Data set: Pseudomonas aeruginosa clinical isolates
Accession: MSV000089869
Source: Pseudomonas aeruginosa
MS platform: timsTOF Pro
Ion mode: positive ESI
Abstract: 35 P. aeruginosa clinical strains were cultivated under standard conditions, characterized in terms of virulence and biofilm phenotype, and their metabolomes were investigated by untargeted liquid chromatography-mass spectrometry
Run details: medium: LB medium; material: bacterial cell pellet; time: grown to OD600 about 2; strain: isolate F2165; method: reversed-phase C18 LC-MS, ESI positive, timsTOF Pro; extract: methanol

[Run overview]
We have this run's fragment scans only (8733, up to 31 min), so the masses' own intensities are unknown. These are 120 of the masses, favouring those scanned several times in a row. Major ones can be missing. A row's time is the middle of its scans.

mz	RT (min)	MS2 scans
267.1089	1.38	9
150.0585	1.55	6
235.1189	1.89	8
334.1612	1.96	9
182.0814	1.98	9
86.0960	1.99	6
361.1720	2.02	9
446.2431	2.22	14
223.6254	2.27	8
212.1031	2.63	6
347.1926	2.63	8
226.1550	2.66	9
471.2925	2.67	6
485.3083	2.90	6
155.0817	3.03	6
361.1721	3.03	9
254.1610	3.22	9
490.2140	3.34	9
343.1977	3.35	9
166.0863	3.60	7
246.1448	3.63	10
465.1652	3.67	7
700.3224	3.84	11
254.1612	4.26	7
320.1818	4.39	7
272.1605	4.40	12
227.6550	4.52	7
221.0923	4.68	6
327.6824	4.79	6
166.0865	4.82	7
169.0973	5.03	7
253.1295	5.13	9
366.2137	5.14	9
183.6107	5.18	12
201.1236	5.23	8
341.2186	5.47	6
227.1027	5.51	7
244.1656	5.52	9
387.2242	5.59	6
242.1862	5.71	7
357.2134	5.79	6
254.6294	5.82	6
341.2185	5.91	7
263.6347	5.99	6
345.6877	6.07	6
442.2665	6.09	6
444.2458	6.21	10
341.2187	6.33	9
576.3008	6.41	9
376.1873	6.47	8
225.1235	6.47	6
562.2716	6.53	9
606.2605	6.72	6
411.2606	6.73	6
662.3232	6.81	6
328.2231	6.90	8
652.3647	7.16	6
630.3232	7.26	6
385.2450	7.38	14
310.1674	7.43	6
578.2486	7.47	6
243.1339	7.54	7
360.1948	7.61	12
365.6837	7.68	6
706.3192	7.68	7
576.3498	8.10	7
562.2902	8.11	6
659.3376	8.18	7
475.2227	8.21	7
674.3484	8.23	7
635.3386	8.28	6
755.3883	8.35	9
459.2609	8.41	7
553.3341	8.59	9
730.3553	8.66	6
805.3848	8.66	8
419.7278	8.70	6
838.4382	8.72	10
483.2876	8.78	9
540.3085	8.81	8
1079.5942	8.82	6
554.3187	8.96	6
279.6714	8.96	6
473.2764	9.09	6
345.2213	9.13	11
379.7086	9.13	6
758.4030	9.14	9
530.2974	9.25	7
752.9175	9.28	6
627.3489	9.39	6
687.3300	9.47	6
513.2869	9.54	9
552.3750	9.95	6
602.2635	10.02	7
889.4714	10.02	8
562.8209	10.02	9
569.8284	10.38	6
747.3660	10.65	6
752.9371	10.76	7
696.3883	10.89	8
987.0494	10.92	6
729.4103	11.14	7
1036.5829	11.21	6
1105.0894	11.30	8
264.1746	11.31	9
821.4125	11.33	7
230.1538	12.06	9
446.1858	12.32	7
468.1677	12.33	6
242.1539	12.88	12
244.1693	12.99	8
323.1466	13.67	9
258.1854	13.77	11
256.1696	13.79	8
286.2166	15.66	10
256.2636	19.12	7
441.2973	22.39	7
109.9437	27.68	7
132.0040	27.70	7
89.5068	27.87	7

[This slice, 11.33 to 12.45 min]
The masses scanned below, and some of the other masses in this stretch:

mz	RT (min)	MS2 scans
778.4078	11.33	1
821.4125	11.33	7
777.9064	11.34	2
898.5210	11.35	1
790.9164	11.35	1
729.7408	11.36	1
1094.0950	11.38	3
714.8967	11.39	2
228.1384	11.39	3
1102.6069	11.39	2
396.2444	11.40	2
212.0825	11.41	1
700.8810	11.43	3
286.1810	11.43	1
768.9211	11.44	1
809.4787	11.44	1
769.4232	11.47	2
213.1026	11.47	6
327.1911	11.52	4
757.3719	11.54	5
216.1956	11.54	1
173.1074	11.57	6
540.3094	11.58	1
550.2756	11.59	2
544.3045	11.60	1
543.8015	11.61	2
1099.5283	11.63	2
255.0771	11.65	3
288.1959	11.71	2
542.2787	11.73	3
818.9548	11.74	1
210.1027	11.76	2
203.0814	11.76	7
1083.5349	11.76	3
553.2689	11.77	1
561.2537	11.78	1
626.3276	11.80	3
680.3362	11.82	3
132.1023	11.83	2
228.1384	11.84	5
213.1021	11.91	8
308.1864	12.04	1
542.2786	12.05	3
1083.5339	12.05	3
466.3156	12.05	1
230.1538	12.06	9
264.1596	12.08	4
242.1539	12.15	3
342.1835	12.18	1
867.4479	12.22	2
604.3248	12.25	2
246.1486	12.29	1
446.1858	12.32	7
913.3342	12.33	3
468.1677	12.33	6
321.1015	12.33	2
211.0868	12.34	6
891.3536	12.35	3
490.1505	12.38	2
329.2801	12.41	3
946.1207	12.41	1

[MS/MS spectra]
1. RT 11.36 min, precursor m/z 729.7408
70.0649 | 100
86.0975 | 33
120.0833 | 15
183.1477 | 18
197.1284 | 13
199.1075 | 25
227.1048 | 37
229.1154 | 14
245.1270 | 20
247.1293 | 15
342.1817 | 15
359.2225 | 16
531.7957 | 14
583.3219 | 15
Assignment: By mass alone: 70.0649 C4H8N+. Often a marker: 70.0649 (proline immonium); isomers are possible. No formula scored well. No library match.

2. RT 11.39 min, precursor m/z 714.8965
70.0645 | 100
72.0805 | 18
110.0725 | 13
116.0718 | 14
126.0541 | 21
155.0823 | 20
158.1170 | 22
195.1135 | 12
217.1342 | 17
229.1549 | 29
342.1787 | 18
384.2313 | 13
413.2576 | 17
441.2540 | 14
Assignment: By mass alone: 72.0805 C4H10N+, 70.0645 C4H8N+. Often a marker: 70.0645 (proline immonium); isomers are possible. No formula scored well. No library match.

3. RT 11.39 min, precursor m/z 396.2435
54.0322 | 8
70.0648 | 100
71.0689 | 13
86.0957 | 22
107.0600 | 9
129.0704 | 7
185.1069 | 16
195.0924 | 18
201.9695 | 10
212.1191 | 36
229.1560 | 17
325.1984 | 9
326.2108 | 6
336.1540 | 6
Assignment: Best ion formula, uncertain: C27H30N3+. (p = 0.58).
Peak formulas, by exact mass: 70.0648: C4H8N+ | 86.0957: C5H12N+ | 107.0600: C6H7N2+ | 129.0704: C10H9+ | 185.1069: C12H13N2+ | 195.0924: C13H11N2+ | 212.1191: C13H14N3+

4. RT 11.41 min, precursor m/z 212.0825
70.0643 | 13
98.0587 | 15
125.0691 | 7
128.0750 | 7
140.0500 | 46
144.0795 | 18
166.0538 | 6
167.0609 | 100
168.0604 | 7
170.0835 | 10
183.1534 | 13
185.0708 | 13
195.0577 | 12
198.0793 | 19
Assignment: Likely formula C12H9N3O ([M+H]+, ion C12H10N3O+). This scan alone may not settle the call. (p = 0.81).
Peak formulas, by exact mass: 140.0500: C10H6N+ (C2H4N2O lost) | 167.0609: C11H7N2+ (CH3NO lost) | 170.0835: C11H10N2+• | 185.0708: C11H9N2O+ (HCN lost)

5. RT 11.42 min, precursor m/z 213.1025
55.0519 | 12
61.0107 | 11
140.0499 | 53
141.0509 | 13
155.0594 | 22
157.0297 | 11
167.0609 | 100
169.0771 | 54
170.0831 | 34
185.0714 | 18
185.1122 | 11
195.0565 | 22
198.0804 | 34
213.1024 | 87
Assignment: Likely formula C13H12N2O ([M+H]+, ion C13H13N2O+). This scan alone may not settle the call. (p = 0.82).
Peak formulas, by exact mass: 140.0499: C10H6N+ (C3H7NO lost) | 167.0609: C11H7N2+ (C2H6O lost) | 169.0771: C11H9N2+ (C2H4O lost) | 185.0714: C11H9N2O+ (C2H4 lost) | 213.1024: C13H13N2O+ (precursor)
Chance of each structure: Harmine, COc1ccc2c(c1)[nH]c1c(C)nccc12 as [M+H]+ 0.35 | 6-Methoxyharman, COc1ccc2[nH]c3c(C)nccc3c2c1 as [M+H]+ 0.14 | 6-methoxy-2-methyl-9H-pyrido[3,4-b]indol-2-ium, COc1ccc2[nH]c3c[n+](C)ccc3c2c1 as [M]+ 0.03 | something else 0.48

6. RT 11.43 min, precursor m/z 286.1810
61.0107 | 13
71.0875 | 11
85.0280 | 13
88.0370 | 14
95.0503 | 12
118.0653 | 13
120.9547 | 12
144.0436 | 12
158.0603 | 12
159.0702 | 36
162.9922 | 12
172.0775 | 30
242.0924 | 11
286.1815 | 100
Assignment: Composition C18H24NO2+; not identified further. This scan alone may not settle the call. Much of the strong signal is not assigned to this ion.

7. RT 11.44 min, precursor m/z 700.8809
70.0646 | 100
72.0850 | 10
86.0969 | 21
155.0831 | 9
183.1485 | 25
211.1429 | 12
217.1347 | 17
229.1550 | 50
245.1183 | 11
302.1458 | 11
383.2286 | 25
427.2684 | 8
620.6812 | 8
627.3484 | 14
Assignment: By mass alone: 86.0969 C5H12N+, 70.0646 C4H8N+. Often a marker: 86.0969 (leucine or isoleucine immonium), 70.0646 (proline immonium); isomers are possible. No formula scored well. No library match.

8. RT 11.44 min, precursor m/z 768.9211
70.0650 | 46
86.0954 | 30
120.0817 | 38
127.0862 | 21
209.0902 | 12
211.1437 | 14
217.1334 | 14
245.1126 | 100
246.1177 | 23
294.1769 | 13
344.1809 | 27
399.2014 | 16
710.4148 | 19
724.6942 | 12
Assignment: By mass alone: 70.0650 C4H8N+. Often a marker: 70.0650 (proline immonium); isomers are possible. No formula scored well. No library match.

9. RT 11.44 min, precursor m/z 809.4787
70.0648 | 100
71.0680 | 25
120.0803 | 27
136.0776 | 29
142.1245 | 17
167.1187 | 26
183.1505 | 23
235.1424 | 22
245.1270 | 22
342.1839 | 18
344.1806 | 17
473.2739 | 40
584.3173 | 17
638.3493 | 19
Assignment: By mass alone: 167.1187 C9H15N2O+, 120.0803 C8H10N+, 70.0648 C4H8N+. Often a marker: 120.0803 (phenylalanine immonium), 70.0648 (proline immonium); isomers are possible. No formula scored well. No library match.

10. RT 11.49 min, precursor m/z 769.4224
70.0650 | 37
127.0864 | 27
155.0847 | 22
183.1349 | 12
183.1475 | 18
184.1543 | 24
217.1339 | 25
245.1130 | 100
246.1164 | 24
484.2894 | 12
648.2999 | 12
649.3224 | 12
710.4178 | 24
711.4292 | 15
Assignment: By mass alone: 70.0650 C4H8N+. Often a marker: 70.0650 (proline immonium); isomers are possible. No formula scored well. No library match.

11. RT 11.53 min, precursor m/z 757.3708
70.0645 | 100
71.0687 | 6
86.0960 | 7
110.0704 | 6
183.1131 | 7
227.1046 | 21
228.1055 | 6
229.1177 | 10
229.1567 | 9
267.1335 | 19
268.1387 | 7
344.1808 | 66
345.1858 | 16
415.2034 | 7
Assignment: By mass alone: 86.0960 C5H12N+, 70.0645 C4H8N+. Often a marker: 70.0645 (proline immonium); isomers are possible. No formula scored well. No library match.

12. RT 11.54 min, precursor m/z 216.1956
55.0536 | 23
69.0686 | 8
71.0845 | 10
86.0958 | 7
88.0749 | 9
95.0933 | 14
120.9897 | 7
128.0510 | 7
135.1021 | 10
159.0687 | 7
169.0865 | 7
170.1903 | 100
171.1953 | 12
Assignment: Likely formula C12H25NO2 ([M+H]+, ion C12H26NO2+). This scan alone may not settle the call. (p = 0.87).
Peak formulas, by exact mass: 55.0536: C4H7+ | 86.0958: C5H12N+ | 88.0749: C4H10NO+ | 170.1903: C11H24N+ (CH2O2 lost)
Chance of each structure for C12H25NO2 [M+H]+: 2-aminododecanoic acid, CCCCCCCCCCC(N)C(=O)O 0.32 | something else 0.68

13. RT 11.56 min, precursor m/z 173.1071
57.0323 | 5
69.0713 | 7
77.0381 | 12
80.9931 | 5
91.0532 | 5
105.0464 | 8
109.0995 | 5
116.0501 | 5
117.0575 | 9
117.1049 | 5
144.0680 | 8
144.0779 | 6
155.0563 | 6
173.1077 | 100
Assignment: Composition C11H13N2+; not identified further.

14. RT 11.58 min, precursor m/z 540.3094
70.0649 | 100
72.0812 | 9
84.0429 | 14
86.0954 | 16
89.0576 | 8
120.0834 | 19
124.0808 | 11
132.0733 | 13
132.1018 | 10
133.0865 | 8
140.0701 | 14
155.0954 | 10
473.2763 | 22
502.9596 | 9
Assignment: By mass alone: 133.0865 C6H13O3+, 72.0812 C4H10N+, 70.0649 C4H8N+. Often a marker: 70.0649 (proline immonium); isomers are possible. No formula scored well. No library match.

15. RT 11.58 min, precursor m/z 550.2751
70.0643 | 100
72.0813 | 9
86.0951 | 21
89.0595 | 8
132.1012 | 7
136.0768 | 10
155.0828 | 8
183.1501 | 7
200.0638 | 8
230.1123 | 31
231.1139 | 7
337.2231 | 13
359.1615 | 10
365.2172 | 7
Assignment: By mass alone: 89.0595 C4H9O2+, 72.0813 C4H10N+. No formula scored well. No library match.

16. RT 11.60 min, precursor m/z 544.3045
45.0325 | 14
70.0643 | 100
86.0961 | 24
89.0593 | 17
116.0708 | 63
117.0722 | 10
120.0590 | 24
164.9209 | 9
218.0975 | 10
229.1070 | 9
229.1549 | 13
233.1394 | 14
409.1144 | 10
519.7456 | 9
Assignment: By mass alone: 116.0708 C5H10NO2+, 89.0593 C4H9O2+, 86.0961 C5H12N+. Often a marker: 89.0593 (polyethylene glycol unit), 86.0961 (leucine or isoleucine immonium); isomers are possible. No formula scored well. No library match.

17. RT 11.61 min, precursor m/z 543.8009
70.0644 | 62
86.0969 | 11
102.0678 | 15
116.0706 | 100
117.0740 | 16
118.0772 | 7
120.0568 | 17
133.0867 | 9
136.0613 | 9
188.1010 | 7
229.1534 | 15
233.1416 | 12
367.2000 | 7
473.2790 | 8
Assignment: By mass alone: 133.0867 C6H13O3+, 116.0706 C5H10NO2+, 86.0969 C5H12N+. No formula scored well. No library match.

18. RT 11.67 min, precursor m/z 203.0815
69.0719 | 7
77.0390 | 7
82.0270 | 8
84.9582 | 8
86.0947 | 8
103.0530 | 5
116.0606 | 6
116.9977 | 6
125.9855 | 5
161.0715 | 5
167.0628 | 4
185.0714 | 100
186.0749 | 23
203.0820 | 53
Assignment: [M+H]+ of C11H10N2O2, probably Vasicinone, O=c1c2ccccc2nc2n1CCC2O. This scan alone may not settle the call. (p = 0.83).
Peak formulas, by exact mass: 77.0390: C6H5+ phenyl | 161.0715: C9H9N2O+ (C2H2O lost) | 185.0714: C11H9N2O+ (H2O lost) | 203.0820: C11H11N2O2+ (precursor)
Chance of each structure for C11H10N2O2 [M+H]+: Vasicinone, O=c1c2ccccc2nc2n1CCC2O 0.83 | something else 0.17

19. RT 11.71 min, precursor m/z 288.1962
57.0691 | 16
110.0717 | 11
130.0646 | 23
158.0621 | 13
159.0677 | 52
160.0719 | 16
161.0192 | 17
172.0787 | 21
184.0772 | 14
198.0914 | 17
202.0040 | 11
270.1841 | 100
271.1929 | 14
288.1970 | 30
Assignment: Composition C18H26NO2+; not identified further.

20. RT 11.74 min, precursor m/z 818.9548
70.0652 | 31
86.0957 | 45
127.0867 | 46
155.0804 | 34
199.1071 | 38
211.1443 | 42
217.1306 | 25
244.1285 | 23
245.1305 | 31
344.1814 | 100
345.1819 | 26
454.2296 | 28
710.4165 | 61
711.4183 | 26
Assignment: By mass alone: 127.0867 C6H11N2O+, 70.0652 C4H8N+. Often a marker: 70.0652 (proline immonium); isomers are possible. No formula scored well. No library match.

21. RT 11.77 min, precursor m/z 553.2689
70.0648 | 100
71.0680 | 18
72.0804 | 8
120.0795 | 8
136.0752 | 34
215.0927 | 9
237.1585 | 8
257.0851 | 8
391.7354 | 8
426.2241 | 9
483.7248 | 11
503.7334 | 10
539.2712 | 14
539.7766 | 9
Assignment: By mass alone: 72.0804 C4H10N+, 70.0648 C4H8N+. Often a marker: 70.0648 (proline immonium); isomers are possible. No formula scored well. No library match.

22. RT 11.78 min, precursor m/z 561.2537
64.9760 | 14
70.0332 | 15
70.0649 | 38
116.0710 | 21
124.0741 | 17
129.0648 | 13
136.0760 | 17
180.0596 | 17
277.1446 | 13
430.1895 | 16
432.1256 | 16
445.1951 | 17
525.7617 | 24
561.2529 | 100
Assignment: By mass alone: 136.0760 C8H10NO+, 116.0710 C5H10NO2+, 70.0649 C4H8N+. Often a marker: 136.0760 (tyrosine immonium), 70.0649 (proline immonium); isomers are possible. No formula scored well. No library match.

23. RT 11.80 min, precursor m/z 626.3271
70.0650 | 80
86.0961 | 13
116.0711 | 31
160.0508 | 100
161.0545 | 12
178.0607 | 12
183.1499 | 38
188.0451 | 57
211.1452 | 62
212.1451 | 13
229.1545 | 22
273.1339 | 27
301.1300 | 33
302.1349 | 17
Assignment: Best ion formula, uncertain: C31H44N7O7+. This scan alone may not settle the call. (p = 0.68).
Peak formulas, by exact mass: 70.0650: C4H8N+ | 86.0961: C5H12N+ | 116.0711: C5H10NO2+ | 160.0508: C8H6N3O+ | 178.0607: C8H8N3O2+ | 183.1499: C10H19N2O+ | 188.0451: C9H6N3O2+ | 211.1452: C11H19N2O2+ | 229.1545: C11H21N2O3+ | 301.1300: C15H17N4O3+ | 302.1349: C12H20N3O6+

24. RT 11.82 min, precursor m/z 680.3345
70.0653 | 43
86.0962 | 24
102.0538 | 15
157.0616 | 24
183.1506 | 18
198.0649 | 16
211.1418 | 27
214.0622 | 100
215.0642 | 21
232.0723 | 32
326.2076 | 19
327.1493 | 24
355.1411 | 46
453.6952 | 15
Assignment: By mass alone: 86.0962 C5H12N+, 70.0653 C4H8N+. Often a marker: 86.0962 (leucine or isoleucine immonium), 70.0653 (proline immonium); isomers are possible. No formula scored well. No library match.

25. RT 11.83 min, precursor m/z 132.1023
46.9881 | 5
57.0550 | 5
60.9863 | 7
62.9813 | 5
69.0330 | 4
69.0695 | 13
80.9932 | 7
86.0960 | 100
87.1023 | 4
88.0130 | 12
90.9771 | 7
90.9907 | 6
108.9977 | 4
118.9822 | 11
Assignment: [M+H]+ of C6H13NO2; a weak lead is Leucine, CC(C)CC(N)C(=O)O or something close to it. This scan alone may not settle the call. (p = 0.58).
Peak formulas, by exact mass: 69.0695: C5H9+ (CH5NO2 lost) | 86.0960: C5H12N+ (CH2O2 lost)

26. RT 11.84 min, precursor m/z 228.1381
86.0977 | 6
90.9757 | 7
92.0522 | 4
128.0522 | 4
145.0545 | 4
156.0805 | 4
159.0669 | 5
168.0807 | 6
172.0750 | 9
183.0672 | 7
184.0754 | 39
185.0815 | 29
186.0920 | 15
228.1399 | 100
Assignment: Losses from the precursor: C3H6 to 186.0920, C4H8 to 172.0750. By mass alone: 159.0669 C8H7N4+, 156.0805 C11H10N+. No formula scored well. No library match.

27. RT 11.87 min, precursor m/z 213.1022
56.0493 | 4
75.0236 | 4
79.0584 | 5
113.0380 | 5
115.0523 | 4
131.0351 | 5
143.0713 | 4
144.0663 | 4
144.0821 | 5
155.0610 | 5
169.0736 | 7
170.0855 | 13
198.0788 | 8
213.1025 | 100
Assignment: Composition C13H13N2O+; not identified further.

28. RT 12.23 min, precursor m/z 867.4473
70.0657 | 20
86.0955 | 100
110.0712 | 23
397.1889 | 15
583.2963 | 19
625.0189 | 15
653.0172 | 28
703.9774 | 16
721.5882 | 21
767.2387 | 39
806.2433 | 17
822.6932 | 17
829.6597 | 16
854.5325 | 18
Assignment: By mass alone: 110.0712 C5H8N3+, 70.0657 C4H8N+. Often a marker: 110.0712 (histidine immonium), 70.0657 (proline immonium); isomers are possible. No formula scored well. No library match.

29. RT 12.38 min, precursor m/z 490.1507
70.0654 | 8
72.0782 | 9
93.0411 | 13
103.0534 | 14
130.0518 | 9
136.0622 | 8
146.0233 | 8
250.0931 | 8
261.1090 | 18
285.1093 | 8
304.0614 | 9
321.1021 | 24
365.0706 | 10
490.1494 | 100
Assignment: By mass alone: 136.0622 C5H6N5+, 70.0654 C4H8N+. Often a marker: 136.0622 (protonated adenine), 70.0654 (proline immonium); isomers are possible. No formula scored well. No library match.

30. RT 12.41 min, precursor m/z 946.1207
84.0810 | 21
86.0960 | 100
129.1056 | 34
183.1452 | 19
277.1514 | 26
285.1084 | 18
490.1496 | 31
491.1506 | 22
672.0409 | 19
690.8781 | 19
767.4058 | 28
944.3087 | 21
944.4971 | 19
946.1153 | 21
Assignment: By mass alone: 86.0960 C5H12N+, 84.0810 C5H10N+. Often a marker: 86.0960 (leucine or isoleucine immonium), 84.0810 (lysine or pipecolate immonium); isomers are possible. No formula scored well. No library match.

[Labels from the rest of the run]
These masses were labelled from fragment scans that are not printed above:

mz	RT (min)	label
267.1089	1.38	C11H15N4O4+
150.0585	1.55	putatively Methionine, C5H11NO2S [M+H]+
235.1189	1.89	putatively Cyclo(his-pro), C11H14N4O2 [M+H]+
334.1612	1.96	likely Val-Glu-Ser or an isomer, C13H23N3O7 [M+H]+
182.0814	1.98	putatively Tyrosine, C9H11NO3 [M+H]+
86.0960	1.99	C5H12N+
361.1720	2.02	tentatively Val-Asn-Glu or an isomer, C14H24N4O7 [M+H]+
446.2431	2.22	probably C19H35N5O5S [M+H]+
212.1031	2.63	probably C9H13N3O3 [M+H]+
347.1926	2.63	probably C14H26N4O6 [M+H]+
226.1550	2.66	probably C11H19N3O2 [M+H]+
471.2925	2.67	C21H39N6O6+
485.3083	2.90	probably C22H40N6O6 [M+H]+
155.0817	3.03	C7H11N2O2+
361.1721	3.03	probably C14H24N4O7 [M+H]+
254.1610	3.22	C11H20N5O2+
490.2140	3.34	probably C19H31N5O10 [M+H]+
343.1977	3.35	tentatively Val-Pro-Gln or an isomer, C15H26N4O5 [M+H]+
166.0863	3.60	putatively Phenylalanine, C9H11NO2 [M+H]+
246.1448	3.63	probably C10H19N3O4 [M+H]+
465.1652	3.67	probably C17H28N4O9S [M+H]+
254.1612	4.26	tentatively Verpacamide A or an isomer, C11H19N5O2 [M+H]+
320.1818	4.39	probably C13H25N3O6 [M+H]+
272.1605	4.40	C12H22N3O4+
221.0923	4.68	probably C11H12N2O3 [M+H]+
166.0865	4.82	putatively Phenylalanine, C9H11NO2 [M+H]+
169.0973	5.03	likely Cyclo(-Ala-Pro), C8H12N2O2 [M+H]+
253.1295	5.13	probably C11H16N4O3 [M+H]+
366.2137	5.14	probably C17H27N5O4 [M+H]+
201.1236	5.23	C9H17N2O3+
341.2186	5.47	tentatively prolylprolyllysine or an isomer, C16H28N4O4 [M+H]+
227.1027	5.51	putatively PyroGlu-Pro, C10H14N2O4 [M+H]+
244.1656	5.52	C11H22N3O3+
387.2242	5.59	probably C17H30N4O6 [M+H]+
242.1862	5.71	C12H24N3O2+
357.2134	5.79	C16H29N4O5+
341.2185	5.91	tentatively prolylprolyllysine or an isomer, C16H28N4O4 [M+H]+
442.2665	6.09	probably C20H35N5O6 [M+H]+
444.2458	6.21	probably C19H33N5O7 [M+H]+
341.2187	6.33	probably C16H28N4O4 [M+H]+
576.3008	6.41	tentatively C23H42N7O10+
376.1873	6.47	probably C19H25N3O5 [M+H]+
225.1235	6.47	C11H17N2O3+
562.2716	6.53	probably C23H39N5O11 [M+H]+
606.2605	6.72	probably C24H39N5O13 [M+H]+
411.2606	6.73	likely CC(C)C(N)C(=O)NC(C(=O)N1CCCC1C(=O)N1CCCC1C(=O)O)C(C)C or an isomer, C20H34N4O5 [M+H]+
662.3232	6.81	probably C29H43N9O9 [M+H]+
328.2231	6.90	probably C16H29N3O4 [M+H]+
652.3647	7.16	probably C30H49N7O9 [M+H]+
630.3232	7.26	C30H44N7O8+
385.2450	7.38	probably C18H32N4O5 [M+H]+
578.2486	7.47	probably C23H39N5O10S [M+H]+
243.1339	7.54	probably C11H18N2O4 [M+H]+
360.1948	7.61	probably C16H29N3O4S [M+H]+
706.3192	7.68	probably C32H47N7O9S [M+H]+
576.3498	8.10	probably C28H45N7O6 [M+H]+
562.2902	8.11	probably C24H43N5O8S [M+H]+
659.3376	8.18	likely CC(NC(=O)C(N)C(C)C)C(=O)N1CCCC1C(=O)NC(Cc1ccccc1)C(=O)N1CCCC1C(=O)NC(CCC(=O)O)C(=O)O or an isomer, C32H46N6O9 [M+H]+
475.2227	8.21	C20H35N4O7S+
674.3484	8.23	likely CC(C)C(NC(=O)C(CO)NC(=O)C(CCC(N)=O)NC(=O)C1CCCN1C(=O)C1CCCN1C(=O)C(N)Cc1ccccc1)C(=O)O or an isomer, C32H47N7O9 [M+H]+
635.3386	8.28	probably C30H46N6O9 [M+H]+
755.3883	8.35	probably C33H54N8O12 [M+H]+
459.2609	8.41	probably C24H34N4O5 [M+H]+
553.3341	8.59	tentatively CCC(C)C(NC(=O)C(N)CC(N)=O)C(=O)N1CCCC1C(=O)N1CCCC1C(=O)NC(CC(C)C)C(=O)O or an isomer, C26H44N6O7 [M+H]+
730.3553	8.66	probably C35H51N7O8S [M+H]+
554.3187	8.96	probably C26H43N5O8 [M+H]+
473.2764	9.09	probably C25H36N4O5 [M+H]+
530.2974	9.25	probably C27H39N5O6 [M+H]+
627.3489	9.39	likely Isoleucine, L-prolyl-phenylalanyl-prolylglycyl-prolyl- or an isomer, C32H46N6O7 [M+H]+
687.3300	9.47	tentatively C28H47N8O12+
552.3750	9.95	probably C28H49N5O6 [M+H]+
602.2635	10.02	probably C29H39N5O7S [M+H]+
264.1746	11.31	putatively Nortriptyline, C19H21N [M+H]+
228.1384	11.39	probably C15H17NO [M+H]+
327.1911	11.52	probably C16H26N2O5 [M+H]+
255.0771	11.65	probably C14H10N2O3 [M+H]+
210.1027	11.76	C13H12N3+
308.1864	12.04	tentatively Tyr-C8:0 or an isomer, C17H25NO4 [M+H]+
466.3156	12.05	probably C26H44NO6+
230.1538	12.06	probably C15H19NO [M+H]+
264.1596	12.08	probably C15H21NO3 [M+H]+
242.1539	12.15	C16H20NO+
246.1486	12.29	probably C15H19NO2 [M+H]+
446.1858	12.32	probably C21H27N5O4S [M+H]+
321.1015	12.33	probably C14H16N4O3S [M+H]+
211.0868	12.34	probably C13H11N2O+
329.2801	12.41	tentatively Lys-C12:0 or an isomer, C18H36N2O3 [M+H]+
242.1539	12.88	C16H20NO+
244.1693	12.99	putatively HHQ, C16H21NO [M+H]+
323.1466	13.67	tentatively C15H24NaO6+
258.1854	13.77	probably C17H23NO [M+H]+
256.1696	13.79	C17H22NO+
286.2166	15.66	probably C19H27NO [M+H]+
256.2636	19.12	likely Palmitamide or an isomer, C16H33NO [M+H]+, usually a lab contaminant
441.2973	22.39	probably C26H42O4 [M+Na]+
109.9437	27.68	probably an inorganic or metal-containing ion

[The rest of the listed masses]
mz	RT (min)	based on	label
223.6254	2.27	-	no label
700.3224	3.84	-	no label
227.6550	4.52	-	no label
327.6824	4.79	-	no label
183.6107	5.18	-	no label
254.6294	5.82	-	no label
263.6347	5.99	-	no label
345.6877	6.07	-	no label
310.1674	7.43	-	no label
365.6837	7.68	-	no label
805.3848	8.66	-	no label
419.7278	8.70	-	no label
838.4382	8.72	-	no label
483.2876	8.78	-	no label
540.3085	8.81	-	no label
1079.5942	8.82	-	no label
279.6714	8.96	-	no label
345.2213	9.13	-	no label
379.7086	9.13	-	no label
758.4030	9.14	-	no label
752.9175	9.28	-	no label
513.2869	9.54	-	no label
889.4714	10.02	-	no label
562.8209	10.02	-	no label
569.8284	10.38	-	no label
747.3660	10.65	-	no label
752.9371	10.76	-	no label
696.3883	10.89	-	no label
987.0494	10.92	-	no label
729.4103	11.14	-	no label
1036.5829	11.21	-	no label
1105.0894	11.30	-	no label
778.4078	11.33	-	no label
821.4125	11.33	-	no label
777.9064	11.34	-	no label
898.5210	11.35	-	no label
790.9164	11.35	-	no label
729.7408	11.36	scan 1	no label
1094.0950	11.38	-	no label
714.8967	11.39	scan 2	no label
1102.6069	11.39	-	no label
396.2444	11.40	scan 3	tentatively C27H30N3+
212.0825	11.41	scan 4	probably C12H9N3O [M+H]+
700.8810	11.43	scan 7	no label
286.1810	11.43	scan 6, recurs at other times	probably C18H24NO2+ (the spectrum may be mixed) (perhaps background, or a peak's tail)
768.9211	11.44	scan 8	no label
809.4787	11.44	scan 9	no label
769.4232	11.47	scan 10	no label
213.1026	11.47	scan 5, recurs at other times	probably C13H12N2O [M+H]+ (perhaps background, or a peak's tail)
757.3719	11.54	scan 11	no label
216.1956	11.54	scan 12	probably C12H25NO2 [M+H]+
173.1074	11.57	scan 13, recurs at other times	probably C11H13N2+ (perhaps background, or a peak's tail)
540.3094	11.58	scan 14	no label
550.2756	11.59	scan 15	no label
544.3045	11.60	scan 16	no label
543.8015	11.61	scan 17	no label
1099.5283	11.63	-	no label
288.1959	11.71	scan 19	probably C18H26NO2+
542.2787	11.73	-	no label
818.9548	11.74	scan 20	no label
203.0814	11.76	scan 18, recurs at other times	likely Vasicinone, C11H10N2O2 [M+H]+ (perhaps background, or a peak's tail)
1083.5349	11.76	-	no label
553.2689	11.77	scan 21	no label
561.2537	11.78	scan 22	no label
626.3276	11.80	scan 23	tentatively C31H44N7O7+
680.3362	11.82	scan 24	no label
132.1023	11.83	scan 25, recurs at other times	tentatively Leucine or an isomer, C6H13NO2 [M+H]+ (perhaps background, or a peak's tail)
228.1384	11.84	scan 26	no label
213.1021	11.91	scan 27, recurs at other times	probably C13H13N2O+ (perhaps background, or a peak's tail)
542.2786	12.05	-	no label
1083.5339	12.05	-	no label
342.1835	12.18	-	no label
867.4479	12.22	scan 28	no label
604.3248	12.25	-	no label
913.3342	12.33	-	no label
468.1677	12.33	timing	probably [M+Na]+ of the molecule that gives 446.1858 (C21H27N5O4S)
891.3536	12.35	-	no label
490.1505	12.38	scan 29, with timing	probably [M+2Na-H]+ of the molecule that gives 446.1858 (C21H27N5O4S)
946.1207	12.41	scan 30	no label
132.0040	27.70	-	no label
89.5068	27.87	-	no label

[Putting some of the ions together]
- At 12.32 min, 3 masses probably come from one molecule, C21H27N5O4S: 446.1858 [M+H]+, 468.1677 [M+Na]+ and 490.1505 [M+2Na-H]+.